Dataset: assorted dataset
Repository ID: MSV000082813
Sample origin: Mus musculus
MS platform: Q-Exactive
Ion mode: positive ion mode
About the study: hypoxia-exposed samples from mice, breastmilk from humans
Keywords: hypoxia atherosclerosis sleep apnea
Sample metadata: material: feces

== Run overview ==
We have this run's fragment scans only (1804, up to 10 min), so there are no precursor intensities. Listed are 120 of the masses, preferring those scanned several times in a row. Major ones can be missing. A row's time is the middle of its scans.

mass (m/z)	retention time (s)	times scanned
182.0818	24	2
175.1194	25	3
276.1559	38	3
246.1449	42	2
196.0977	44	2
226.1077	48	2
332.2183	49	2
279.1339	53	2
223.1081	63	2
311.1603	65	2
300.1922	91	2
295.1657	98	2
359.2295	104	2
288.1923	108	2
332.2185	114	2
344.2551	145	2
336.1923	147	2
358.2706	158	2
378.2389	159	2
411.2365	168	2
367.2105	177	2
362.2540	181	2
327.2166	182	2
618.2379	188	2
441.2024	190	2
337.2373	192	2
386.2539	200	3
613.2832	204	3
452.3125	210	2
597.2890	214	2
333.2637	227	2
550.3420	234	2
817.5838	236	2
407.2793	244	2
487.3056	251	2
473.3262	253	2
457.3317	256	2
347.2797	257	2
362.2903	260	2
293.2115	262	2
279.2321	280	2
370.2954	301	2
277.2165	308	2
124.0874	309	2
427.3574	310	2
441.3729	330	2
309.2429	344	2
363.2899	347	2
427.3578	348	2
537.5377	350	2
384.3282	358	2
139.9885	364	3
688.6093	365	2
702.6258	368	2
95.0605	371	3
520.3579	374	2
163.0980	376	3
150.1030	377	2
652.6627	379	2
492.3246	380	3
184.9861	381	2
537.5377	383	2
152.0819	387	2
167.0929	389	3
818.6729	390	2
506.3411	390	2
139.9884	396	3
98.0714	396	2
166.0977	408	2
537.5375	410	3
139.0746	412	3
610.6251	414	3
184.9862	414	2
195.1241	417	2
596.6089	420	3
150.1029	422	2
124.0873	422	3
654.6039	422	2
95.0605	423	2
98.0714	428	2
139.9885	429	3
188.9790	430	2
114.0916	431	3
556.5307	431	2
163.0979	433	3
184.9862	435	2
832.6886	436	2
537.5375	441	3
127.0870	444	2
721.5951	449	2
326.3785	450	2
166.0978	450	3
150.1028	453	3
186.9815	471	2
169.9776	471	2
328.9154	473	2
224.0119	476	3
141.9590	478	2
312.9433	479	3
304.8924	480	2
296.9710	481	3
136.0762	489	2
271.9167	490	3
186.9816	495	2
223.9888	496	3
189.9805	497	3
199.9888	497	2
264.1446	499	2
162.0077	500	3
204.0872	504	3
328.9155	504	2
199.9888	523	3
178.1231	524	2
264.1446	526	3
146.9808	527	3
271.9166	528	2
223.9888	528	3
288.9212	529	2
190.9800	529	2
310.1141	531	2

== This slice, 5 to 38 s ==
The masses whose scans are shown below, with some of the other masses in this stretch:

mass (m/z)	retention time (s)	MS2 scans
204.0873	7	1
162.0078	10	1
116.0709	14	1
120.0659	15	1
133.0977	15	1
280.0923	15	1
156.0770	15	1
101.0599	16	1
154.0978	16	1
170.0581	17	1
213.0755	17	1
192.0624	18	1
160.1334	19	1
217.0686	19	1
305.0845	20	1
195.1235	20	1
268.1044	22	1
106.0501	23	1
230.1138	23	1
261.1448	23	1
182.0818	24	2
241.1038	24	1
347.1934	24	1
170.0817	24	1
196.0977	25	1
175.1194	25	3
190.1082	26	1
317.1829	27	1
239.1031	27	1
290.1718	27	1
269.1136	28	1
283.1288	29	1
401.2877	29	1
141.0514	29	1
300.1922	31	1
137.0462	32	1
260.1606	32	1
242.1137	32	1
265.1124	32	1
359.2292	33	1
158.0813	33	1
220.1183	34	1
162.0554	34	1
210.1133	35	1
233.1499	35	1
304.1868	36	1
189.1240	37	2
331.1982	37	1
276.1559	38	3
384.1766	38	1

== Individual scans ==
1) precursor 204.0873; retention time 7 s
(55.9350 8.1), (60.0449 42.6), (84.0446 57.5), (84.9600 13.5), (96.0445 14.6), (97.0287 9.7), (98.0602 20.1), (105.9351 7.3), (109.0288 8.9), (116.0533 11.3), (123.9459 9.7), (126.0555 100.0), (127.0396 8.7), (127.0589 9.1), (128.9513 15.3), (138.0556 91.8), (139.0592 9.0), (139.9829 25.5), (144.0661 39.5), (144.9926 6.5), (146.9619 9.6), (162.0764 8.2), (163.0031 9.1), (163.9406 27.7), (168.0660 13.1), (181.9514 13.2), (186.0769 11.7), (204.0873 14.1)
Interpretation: Composition C8H14NO5+; not identified further. Confidence 1.00. Likely class: Organooxygen compounds.
Assigned peaks:
204.0873 = C8H14NO5+ (precursor)
186.0769 = C8H12NO4+ (loss of H2O)
168.0660 = C8H10NO3+ (loss of 2 H2O)
162.0764 = C6H12NO4+ (loss of C2H2O)
144.0661 = C6H10NO3+ (loss of C2H4O2)
138.0556 = C7H8NO2+
127.0396 = C6H7O3+ (loss of C2H7NO2)
126.0555 = C6H8NO2+ (loss of C2H6O3)
109.0288 = C6H5O2+
98.0602 = C5H8NO+
97.0287 = C5H5O2+
96.0445 = C5H6NO+
84.0446 = C4H6NO+
60.0449 = C2H6NO+

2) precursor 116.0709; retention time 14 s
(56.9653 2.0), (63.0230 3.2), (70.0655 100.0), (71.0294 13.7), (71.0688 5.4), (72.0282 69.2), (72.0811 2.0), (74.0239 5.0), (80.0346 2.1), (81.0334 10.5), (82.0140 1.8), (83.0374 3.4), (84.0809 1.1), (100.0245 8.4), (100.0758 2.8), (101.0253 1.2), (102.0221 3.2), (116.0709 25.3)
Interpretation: Composition C5H10NO2+; not identified further. Confidence 1.00. Likely class: Carboxylic acids and derivatives. Possibly formed in the source.
Assigned peaks:
116.0709 = C5H10NO2+ (precursor)
81.0334 = C5H5O+ (loss of H2O + NH3)
74.0239 = C2H4NO2+ (loss of C3H6)
70.0655 = C4H8N+ (loss of CH2O2)

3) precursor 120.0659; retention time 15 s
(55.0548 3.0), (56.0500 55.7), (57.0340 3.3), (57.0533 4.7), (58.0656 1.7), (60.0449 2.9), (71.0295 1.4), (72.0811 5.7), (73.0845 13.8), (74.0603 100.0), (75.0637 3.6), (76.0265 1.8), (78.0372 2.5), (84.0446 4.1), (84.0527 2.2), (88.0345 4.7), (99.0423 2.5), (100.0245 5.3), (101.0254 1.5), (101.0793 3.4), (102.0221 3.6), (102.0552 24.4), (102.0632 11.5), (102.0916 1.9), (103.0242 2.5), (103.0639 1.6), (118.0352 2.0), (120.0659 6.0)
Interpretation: Ion C4H10NO3+, likely [M+H]+ of C4H9NO3; structure open. Confidence 0.96. Likely class: Carboxylic acids and derivatives.
Assigned peaks:
120.0659 = C4H10NO3+ (precursor)
102.0552 = C4H8NO2+ (loss of H2O)
84.0446 = C4H6NO+ (loss of 2 H2O)
74.0603 = C3H8NO+ (loss of CH2O2)
56.0500 = C3H6N+ (loss of CH2O2 + H2O)
Candidates for C4H9NO3 [M+H]+, with the chance of each:
threonine, CC(O)C(N)C(=O)O (0.15)
other (0.85)

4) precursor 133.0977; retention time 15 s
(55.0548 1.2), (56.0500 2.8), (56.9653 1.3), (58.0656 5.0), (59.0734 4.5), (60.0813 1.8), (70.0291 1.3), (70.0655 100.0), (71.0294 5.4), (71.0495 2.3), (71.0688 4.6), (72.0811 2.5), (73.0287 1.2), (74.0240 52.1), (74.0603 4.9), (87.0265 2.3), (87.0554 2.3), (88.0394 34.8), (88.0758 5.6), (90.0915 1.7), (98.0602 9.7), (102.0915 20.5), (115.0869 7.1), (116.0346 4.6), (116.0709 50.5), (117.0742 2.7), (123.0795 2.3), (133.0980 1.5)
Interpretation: Composition C5H13N2O2+; not identified further. Confidence 1.00. Likely class: Carboxylic acids and derivatives.
Assigned peaks:
133.0980 = C5H13N2O2+ (precursor)
116.0709 = C5H10NO2+ (loss of NH3)
115.0869 = C5H11N2O+ (loss of H2O)
98.0602 = C5H8NO+ (loss of H2O + NH3)
88.0758 = C4H10NO+ (loss of CH3NO)
88.0394 = C3H6NO2+ (loss of C2H7N)
74.0603 = C3H8NO+ (loss of C2H5NO)
74.0240 = C2H4NO2+ (loss of C3H9N)
70.0655 = C4H8N+ (loss of CH5NO2)
58.0656 = C3H8N+ (loss of C2H5NO2)

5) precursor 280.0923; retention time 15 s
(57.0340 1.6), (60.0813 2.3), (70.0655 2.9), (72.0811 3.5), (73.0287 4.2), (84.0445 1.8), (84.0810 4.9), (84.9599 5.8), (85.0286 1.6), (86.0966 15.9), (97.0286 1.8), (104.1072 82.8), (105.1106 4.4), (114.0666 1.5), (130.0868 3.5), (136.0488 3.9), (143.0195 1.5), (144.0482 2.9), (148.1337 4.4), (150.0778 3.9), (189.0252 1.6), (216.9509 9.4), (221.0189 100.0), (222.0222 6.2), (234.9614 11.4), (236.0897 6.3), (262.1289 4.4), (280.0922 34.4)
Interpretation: C8H20NO6P, seen as [M+Na]+; assigned to Glycero-3-phosphocholine, C[N+](C)(C)CCOP(=O)([O-])OCC(O)CO. Confidence 0.94. Likely class: Glycerophospholipids.
Assigned peaks:
280.0922 = C8H20NNaO6P+ (precursor)
221.0189 = C5H11NaO6P+ from *CCOP(=O)([O-])OCC(O)CO
148.1337 = C7H18NO2+
104.1072 = C5H14NO+ choline
86.0966 = C5H12N+
84.0810 = C5H10N+
73.0287 = C3H5O2+
Candidates for C8H20NO6P [M+Na]+, with the chance of each:
Glycero-3-phosphocholine, C[N+](C)(C)CCOP(=O)([O-])OCC(O)CO (0.94)
other (0.06)

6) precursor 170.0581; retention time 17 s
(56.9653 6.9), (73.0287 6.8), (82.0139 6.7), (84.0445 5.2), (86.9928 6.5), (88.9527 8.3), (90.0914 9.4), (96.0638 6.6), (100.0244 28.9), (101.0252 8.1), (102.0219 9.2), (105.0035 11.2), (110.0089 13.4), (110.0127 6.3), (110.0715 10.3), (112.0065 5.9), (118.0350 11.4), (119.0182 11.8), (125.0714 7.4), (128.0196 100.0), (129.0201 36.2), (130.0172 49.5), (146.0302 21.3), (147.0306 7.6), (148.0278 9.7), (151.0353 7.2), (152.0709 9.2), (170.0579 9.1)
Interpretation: By mass alone: 110.0715 C5H8N3+, 90.0914 C4H12NO+, 84.0445 C4H6NO+, 73.0287 C3H5O2+.

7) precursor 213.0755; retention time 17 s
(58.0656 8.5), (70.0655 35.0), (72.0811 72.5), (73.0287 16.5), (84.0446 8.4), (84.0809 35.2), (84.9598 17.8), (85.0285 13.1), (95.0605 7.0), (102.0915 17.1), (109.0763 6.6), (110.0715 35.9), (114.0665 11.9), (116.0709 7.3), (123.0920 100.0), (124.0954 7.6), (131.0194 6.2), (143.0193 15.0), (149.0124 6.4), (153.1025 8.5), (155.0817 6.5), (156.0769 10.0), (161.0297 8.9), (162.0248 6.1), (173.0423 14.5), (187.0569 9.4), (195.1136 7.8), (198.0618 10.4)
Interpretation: Best ion formula, uncertain: C6H14KN4O2+. Another ion of the same compound would help confirm this. Confidence 0.65.
Assigned peaks:
156.0769 = C6H10N3O2+
149.0124 = C5H6KN2O+
116.0709 = C5H10NO2+ (loss of CH4KN3)
114.0665 = C4H8N3O+ (loss of C2H6KNO)
110.0715 = C5H8N3+
109.0763 = C6H9N2+
102.0915 = C5H12NO+
95.0605 = C5H7N2+
85.0285 = C4H5O2+
84.0809 = C5H10N+
84.0446 = C4H6NO+
73.0287 = C3H5O2+
72.0811 = C4H10N+
70.0655 = C4H8N+
58.0656 = C3H8N+

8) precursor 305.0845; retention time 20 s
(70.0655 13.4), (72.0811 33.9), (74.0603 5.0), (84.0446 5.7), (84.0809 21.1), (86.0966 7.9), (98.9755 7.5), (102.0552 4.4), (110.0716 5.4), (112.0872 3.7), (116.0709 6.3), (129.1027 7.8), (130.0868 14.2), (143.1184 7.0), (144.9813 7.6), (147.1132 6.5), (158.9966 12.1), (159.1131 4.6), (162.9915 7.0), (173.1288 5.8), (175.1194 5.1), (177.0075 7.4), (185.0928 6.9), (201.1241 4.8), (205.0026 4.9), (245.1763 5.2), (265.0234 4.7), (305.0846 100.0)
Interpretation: By mass alone: 130.0868 C6H12NO2+, 116.0709 C5H10NO2+, 112.0872 C5H10N3+, 110.0716 C5H8N3+, 102.0552 C4H8NO2+, 86.0966 C5H12N+, 84.0809 C5H10N+, 84.0446 C4H6NO+, 74.0603 C3H8NO+, 72.0811 C4H10N+, 70.0655 C4H8N+. Often a marker: 110.0716 (histidine immonium), 86.0966 (leucine or isoleucine immonium), 84.0809 (lysine or pipecolate immonium); isomers are possible.

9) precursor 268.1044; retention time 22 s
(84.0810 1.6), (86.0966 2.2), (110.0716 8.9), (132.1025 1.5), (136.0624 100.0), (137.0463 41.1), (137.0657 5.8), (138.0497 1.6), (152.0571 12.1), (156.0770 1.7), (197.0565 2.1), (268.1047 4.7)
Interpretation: C10H13N5O4, seen as [M+H]+; assigned to Adenosine, Nc1ncnc2c1ncn2C1OC(CO)C(O)C1O. Confidence 0.91. Likely class: Purine nucleosides.
Assigned peaks:
268.1047 = C10H14N5O4+ (precursor)
152.0571 = C5H6N5O+
137.0463 = C5H5N4O+
136.0624 = C5H6N5+ protonated adenine
110.0716 = C5H8N3+
Candidates for C10H13N5O4 [M+H]+, with the chance of each:
Adenosine, Nc1ncnc2c1ncn2C1OC(CO)C(O)C1O (0.91)
other (0.09)

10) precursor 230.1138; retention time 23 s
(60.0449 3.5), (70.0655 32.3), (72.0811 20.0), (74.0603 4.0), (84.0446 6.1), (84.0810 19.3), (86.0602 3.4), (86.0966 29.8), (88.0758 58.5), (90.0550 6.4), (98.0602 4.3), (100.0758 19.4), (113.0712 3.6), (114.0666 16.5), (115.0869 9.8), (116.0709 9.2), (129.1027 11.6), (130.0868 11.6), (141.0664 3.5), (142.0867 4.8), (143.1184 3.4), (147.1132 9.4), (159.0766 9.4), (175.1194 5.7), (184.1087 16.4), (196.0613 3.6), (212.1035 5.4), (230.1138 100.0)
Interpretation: Ion C9H16N3O4+, likely [M+H]+ of C9H15N3O4; structure open. Confidence 0.74.
Assigned peaks:
230.1138 = C9H16N3O4+ (precursor)
212.1035 = C9H14N3O3+ (loss of H2O)
184.1087 = C8H14N3O2+ (loss of CH2O2)
159.0766 = C6H11N2O3+ (loss of C3H5NO)
147.1132 = C6H15N2O2+ (loss of C3HNO2)
143.1184 = C7H15N2O+ (loss of C2HNO3)
142.0867 = C7H12NO2+ (loss of C2H4N2O2)
141.0664 = C6H9N2O2+ (loss of C3H7NO2)
130.0868 = C6H12NO2+
129.1027 = C6H13N2O+
116.0709 = C5H10NO2+
115.0869 = C5H11N2O+
114.0666 = C4H8N3O+
113.0712 = C5H9N2O+
100.0758 = C5H10NO+
98.0602 = C5H8NO+
90.0550 = C3H8NO2+
88.0758 = C4H10NO+
86.0966 = C5H12N+
86.0602 = C4H8NO+
84.0810 = C5H10N+
84.0446 = C4H6NO+
74.0603 = C3H8NO+
72.0811 = C4H10N+
70.0655 = C4H8N+
60.0449 = C2H6NO+

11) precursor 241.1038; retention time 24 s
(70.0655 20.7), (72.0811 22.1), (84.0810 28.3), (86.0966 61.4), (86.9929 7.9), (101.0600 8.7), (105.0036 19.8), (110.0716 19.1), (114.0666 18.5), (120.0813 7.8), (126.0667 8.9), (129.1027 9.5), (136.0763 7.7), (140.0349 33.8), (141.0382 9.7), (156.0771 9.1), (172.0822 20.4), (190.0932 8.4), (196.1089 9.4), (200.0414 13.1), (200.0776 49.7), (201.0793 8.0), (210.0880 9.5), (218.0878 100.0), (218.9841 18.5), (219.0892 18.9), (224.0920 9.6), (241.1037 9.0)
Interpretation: By mass alone: 156.0771 C6H10N3O2+, 126.0667 C5H8N3O+, 114.0666 C4H8N3O+, 110.0716 C5H8N3+, 101.0600 C5H9O2+. Often a marker: 110.0716 (histidine immonium); isomers are possible.

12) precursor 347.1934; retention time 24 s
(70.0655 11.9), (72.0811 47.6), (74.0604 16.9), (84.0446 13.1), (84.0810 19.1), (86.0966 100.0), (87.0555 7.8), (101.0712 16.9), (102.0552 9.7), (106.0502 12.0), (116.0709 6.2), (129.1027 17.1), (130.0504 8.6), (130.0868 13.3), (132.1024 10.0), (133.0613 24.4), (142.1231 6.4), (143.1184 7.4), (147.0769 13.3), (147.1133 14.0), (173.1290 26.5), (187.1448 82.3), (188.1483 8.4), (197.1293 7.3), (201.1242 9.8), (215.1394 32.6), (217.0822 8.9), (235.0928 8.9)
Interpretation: Ion C14H27N4O6+, likely [M+H]+ of C14H26N4O6; structure open. Confidence 0.99.
Assigned peaks:
235.0928 = C8H15N2O6+
217.0822 = C8H13N2O5+
215.1394 = C10H19N2O3+
201.1242 = C9H17N2O3+
197.1293 = C10H17N2O2+
187.1448 = C9H19N2O2+
173.1290 = C8H17N2O2+
147.1133 = C6H15N2O2+
147.0769 = C5H11N2O3+
143.1184 = C7H15N2O+
142.1231 = C8H16NO+
133.0613 = C4H9N2O3+
132.1024 = C6H14NO2+
130.0868 = C6H12NO2+
130.0504 = C5H8NO3+
129.1027 = C6H13N2O+
116.0709 = C5H10NO2+
106.0502 = C3H8NO3+
102.0552 = C4H8NO2+
101.0712 = C4H9N2O+
87.0555 = C3H7N2O+
86.0966 = C5H12N+
84.0810 = C5H10N+
84.0446 = C4H6NO+
74.0604 = C3H8NO+
72.0811 = C4H10N+
70.0655 = C4H8N+

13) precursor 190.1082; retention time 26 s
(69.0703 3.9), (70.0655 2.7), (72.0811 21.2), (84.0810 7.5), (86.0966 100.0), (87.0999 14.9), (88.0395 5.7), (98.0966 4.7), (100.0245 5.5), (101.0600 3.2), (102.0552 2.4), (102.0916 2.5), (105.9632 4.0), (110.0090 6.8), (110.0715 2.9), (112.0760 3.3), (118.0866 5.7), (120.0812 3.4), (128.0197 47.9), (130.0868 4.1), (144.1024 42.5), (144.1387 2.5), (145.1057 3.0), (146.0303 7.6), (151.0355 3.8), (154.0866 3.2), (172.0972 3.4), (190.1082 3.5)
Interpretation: Composition C8H16NO4+; not identified further. Confidence 1.00. Likely class: Carboxylic acids and derivatives.
Assigned peaks:
190.1082 = C8H16NO4+ (precursor)
144.1024 = C7H14NO2+ (loss of CH2O2)
130.0868 = C6H12NO2+ (loss of C2H4O2)
118.0866 = C5H12NO2+ (loss of C3H4O2)
98.0966 = C6H12N+ (loss of C2H4O4)
88.0395 = C3H6NO2+
86.0966 = C5H12N+
84.0810 = C5H10N+
72.0811 = C4H10N+

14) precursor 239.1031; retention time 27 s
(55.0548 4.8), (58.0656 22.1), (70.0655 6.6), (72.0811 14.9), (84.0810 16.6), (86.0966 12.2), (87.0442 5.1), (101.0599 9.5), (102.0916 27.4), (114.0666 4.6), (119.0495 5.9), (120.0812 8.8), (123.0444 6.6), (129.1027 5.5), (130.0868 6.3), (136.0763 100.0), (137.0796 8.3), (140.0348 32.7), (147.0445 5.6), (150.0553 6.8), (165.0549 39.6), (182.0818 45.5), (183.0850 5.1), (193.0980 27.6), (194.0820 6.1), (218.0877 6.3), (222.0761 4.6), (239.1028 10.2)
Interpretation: Tentative: Gly-Tyr (C11H14N2O4, [M+H]+), C(c1ccc(O)cc1)C(NC(=O)CN)C(=O)O, or a close isomer. (Organic acids and derivatives > Carboxylic acids and derivatives).
Assigned peaks:
239.1028 = C11H15N2O4+ (precursor)
222.0761 = C11H12NO4+ (loss of NH3)
194.0820 = C10H12NO3+ (loss of CH3NO)
193.0980 = C10H13N2O2+ (loss of CH2O2)
182.0818 = C9H12NO3+ (loss of C2H3NO)
165.0549 = C9H9O3+ (loss of C2H6N2O)
147.0445 = C9H7O2+ (loss of C2H8N2O2)
140.0348 = C6H6NO3+ (loss of C5H9NO)
136.0763 = C8H10NO+
130.0868 = C6H12NO2+
123.0444 = C7H7O2+
120.0812 = C8H10N+
119.0495 = C8H7O+
86.0966 = C5H12N+
84.0810 = C5H10N+
72.0811 = C4H10N+
70.0655 = C4H8N+

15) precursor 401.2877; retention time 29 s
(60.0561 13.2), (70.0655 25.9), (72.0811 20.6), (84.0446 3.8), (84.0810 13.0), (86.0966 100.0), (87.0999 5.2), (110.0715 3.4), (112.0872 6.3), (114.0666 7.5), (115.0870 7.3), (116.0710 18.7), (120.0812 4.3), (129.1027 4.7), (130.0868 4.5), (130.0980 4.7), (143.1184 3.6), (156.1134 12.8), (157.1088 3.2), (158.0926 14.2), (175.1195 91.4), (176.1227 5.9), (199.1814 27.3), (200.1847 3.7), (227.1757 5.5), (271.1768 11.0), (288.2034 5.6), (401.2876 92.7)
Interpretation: leucylisoleucylarginine, C18H36N6O4, [M+H]+, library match (level 2). SMILES CCC(C)C(NC(=O)C(N)CC(C)C)C(=O)NC(CCCN=C(N)N)C(=O)O Ambiguous: leucylleucylarginine (CC(C)CC(N)C(=O)NC(CC(C)C)C(=O)NC(CCCN=C(N)N)C(=O)O) fits too. (Organic Polymers / Polypeptides).
Assigned peaks:
401.2876 = C18H37N6O4+ (precursor)
288.2034 = C12H26N5O3+
271.1768 = C12H23N4O3+
227.1757 = C12H23N2O2+
199.1814 = C11H23N2O+
175.1195 = C6H15N4O2+
158.0926 = C6H12N3O2+
157.1088 = C6H13N4O+
156.1134 = C7H14N3O+
130.0980 = C5H12N3O+
130.0868 = C6H12NO2+
129.1027 = C6H13N2O+
120.0812 = C8H10N+
116.0710 = C5H10NO2+
115.0870 = C5H11N2O+
114.0666 = C4H8N3O+
112.0872 = C5H10N3+
110.0715 = C5H8N3+
86.0966 = C5H12N+
84.0810 = C5H10N+
84.0446 = C4H6NO+
72.0811 = C4H10N+
70.0655 = C4H8N+

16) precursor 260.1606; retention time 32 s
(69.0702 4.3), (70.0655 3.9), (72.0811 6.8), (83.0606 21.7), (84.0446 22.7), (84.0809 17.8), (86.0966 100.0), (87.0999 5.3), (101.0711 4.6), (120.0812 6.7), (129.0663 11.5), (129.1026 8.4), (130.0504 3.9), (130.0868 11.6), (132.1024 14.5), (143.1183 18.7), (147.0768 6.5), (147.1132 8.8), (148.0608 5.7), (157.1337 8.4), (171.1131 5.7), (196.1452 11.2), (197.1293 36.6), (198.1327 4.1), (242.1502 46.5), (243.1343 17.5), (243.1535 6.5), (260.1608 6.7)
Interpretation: Ion C11H22N3O4+, likely [M+H]+ of C11H21N3O4; structure open. Confidence 0.97. Likely class: Carboxylic acids and derivatives.
Assigned peaks:
260.1608 = C11H22N3O4+ (precursor)
243.1343 = C11H19N2O4+ (loss of NH3)
242.1502 = C11H20N3O3+ (loss of H2O)
197.1293 = C10H17N2O2+ (loss of CH5NO2)
196.1452 = C10H18N3O+ (loss of CH2O2 + H2O)
171.1131 = C8H15N2O2+ (loss of C3H7NO2)
157.1337 = C8H17N2O+
148.0608 = C5H10NO4+
147.1132 = C6H15N2O2+
147.0768 = C5H11N2O3+
143.1183 = C7H15N2O+
132.1024 = C6H14NO2+
130.0868 = C6H12NO2+
129.1026 = C6H13N2O+
129.0663 = C5H9N2O2+
120.0812 = C8H10N+
101.0711 = C4H9N2O+
86.0966 = C5H12N+
84.0809 = C5H10N+
84.0446 = C4H6NO+
83.0606 = C4H7N2+
72.0811 = C4H10N+
69.0702 = C5H9+
Candidates for C11H21N3O4 [M+H]+, with the chance of each:
Gln-Ile, CCC(C)C(NC(=O)C(N)CCC(N)=O)C(=O)O (0.10)
Gln-Leu, CC(C)CC(NC(=O)C(N)CCC(N)=O)C(=O)O (0.06)
other (0.84)

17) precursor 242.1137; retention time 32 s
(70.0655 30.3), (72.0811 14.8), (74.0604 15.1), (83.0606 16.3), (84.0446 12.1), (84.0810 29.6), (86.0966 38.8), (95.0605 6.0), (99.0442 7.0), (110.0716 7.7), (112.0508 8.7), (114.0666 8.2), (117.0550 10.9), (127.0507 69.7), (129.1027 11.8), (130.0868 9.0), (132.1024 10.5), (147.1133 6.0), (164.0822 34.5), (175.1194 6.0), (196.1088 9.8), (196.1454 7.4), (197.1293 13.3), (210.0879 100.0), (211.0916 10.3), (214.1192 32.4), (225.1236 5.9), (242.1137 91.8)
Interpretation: Ion C10H16N3O4+, likely [M+H]+ of C10H15N3O4; structure open. Confidence 0.95.
Assigned peaks:
242.1137 = C10H16N3O4+ (precursor)
214.1192 = C9H16N3O3+ (loss of CO)
210.0879 = C9H12N3O3+ (loss of CH4O)
196.1088 = C9H14N3O2+ (loss of CH2O2)
164.0822 = C8H10N3O+ (loss of C2H6O3)
132.1024 = C6H14NO2+
130.0868 = C6H12NO2+
129.1027 = C6H13N2O+
127.0507 = C5H7N2O2+
117.0550 = C5H9O3+
114.0666 = C4H8N3O+
112.0508 = C4H6N3O+
110.0716 = C5H8N3+
99.0442 = C5H7O2+
95.0605 = C5H7N2+
86.0966 = C5H12N+
84.0810 = C5H10N+
84.0446 = C4H6NO+
83.0606 = C4H7N2+
74.0604 = C3H8NO+
72.0811 = C4H10N+
70.0655 = C4H8N+
Candidates for C10H15N3O4 [M+H]+, with the chance of each:
COCCC(=O)NC(Cc1cnc[nH]1)C(=O)O (0.34)
2-imino-3-methylene-5-(carboxy-threoninyl)pyrrolidine, C=C1CC(C(=O)NC(C(=O)O)C(C)O)NC1=N (0.04)
other (0.62)

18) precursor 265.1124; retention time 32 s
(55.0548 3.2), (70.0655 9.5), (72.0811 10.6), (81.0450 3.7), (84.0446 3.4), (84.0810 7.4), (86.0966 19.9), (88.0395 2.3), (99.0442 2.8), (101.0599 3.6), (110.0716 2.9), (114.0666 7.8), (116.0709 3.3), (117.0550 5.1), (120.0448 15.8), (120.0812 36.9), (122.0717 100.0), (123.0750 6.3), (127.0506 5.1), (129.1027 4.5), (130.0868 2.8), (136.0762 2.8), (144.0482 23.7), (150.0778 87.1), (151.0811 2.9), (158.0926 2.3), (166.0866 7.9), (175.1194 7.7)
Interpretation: Composition C12H17N4OS+; not identified further. Confidence 1.00.
Assigned peaks:
144.0482 = C6H10NOS+
129.1027 = C6H13N2O+
122.0717 = C6H8N3+
120.0812 = C8H10N+
120.0448 = C7H6NO+
114.0666 = C4H8N3O+
86.0966 = C5H12N+
84.0810 = C5H10N+
72.0811 = C4H10N+
70.0655 = C4H8N+

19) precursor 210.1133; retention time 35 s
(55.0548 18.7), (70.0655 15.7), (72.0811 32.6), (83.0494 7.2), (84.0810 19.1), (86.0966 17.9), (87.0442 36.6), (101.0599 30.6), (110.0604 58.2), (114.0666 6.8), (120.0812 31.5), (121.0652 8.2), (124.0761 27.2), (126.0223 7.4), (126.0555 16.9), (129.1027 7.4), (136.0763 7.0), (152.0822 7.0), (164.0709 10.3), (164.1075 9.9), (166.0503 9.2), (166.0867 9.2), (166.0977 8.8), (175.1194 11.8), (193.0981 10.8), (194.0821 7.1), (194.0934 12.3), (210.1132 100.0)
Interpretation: Ion C11H16NO3+, likely [M+H]+ of C11H15NO3; structure open. Confidence 0.84.
Assigned peaks:
210.1132 = C11H16NO3+ (precursor)
194.0934 = C11H14O3+•
194.0821 = C10H12NO3+ (loss of CH4)
166.0867 = C9H12NO2+ (loss of C2H4O)
166.0503 = C8H8NO3+ (loss of C3H8)
164.1075 = C10H14NO+ (loss of CH2O2)
164.0709 = C9H10NO2+ (loss of C2H6O)
136.0763 = C8H10NO+ (loss of C3H6O2)
126.0555 = C6H8NO2+ (loss of C5H8O)
124.0761 = C7H10NO+ (loss of C4H6O2)
121.0652 = C8H9O+ (loss of C3H7NO2)
120.0812 = C8H10N+ (loss of C3H6O3)
110.0604 = C6H8NO+
101.0599 = C5H9O2+
87.0442 = C4H7O2+
86.0966 = C5H12N+
84.0810 = C5H10N+
83.0494 = C5H7O+
72.0811 = C4H10N+
70.0655 = C4H8N+
55.0548 = C4H7+
Candidates for C11H15NO3 [M+H]+, with the chance of each:
p-Lactophenetide, CCOc1ccc(NC(=O)C(C)O)cc1 (0.22)
other (0.78)

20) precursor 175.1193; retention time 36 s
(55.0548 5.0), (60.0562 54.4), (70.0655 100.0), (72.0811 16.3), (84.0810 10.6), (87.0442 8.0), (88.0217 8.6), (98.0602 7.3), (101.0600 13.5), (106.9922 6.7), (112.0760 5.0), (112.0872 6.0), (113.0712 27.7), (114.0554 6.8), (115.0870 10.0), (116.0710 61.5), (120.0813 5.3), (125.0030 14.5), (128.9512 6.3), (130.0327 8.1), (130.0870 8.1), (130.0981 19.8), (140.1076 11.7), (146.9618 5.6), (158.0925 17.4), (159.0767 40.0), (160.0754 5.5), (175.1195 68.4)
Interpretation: C6H14N4O2, [M+H]+: Arginine or an isomer (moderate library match). N=C(N)NCCCC(N)C(=O)O.
Assigned peaks:
175.1195 = C6H15N4O2+ (precursor)
158.0925 = C6H12N3O2+ (loss of NH3)
130.0981 = C5H12N3O+ (loss of CH3NO)
116.0710 = C5H10NO2+ (loss of CH5N3)
115.0870 = C5H11N2O+ (loss of CH4N2O)
113.0712 = C5H9N2O+ (loss of CH6N2O)
112.0872 = C5H10N3+ (loss of CH5NO2)
98.0602 = C5H8NO+ (loss of CH7N3O)
72.0811 = C4H10N+
70.0655 = C4H8N+

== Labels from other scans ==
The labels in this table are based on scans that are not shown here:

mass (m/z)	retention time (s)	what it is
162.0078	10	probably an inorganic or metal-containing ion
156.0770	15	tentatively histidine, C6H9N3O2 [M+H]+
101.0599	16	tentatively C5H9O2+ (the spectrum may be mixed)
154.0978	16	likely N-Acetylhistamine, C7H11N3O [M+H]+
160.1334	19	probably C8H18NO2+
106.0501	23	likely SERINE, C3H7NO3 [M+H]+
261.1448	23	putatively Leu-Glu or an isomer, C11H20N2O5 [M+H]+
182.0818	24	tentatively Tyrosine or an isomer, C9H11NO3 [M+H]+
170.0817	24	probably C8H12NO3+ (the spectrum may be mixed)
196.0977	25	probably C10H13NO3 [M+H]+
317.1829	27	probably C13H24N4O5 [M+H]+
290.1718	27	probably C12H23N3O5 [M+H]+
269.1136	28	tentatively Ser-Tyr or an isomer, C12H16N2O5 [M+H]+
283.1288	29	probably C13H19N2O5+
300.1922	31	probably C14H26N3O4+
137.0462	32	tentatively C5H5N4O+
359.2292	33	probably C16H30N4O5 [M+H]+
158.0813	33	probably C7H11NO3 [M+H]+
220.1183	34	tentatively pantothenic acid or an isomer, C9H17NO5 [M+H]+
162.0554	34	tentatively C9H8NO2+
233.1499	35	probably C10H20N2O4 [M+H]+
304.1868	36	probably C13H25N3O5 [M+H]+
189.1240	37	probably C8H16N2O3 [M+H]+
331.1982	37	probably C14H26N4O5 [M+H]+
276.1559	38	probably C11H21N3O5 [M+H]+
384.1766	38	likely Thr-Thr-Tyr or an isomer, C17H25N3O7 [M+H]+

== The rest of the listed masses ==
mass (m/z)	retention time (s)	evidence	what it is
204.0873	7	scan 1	C8H14NO5+
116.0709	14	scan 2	C5H10NO2+
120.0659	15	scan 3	probably C4H9NO3 [M+H]+
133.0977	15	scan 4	C5H13N2O2+
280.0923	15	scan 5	Glycero-3-phosphocholine, C8H20NO6P [M+Na]+
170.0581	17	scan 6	unknown
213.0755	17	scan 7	tentatively C6H14KN4O2+
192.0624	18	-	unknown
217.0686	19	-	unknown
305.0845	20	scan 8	unknown
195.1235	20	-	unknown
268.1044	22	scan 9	Adenosine, C10H13N5O4 [M+H]+
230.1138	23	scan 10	probably C9H15N3O4 [M+H]+
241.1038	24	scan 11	unknown
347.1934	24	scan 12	probably C14H26N4O6 [M+H]+
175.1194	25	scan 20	tentatively Arginine or an isomer, C6H14N4O2 [M+H]+
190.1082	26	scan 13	C8H16NO4+
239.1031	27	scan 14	tentatively Gly-Tyr or an isomer, C11H14N2O4 [M+H]+
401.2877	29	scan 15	putatively leucylisoleucylarginine or an isomer, C18H36N6O4 [M+H]+
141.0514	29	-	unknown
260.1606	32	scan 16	probably C11H21N3O4 [M+H]+
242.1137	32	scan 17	probably C10H15N3O4 [M+H]+
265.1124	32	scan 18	C12H17N4OS+
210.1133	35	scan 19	probably C11H15NO3 [M+H]+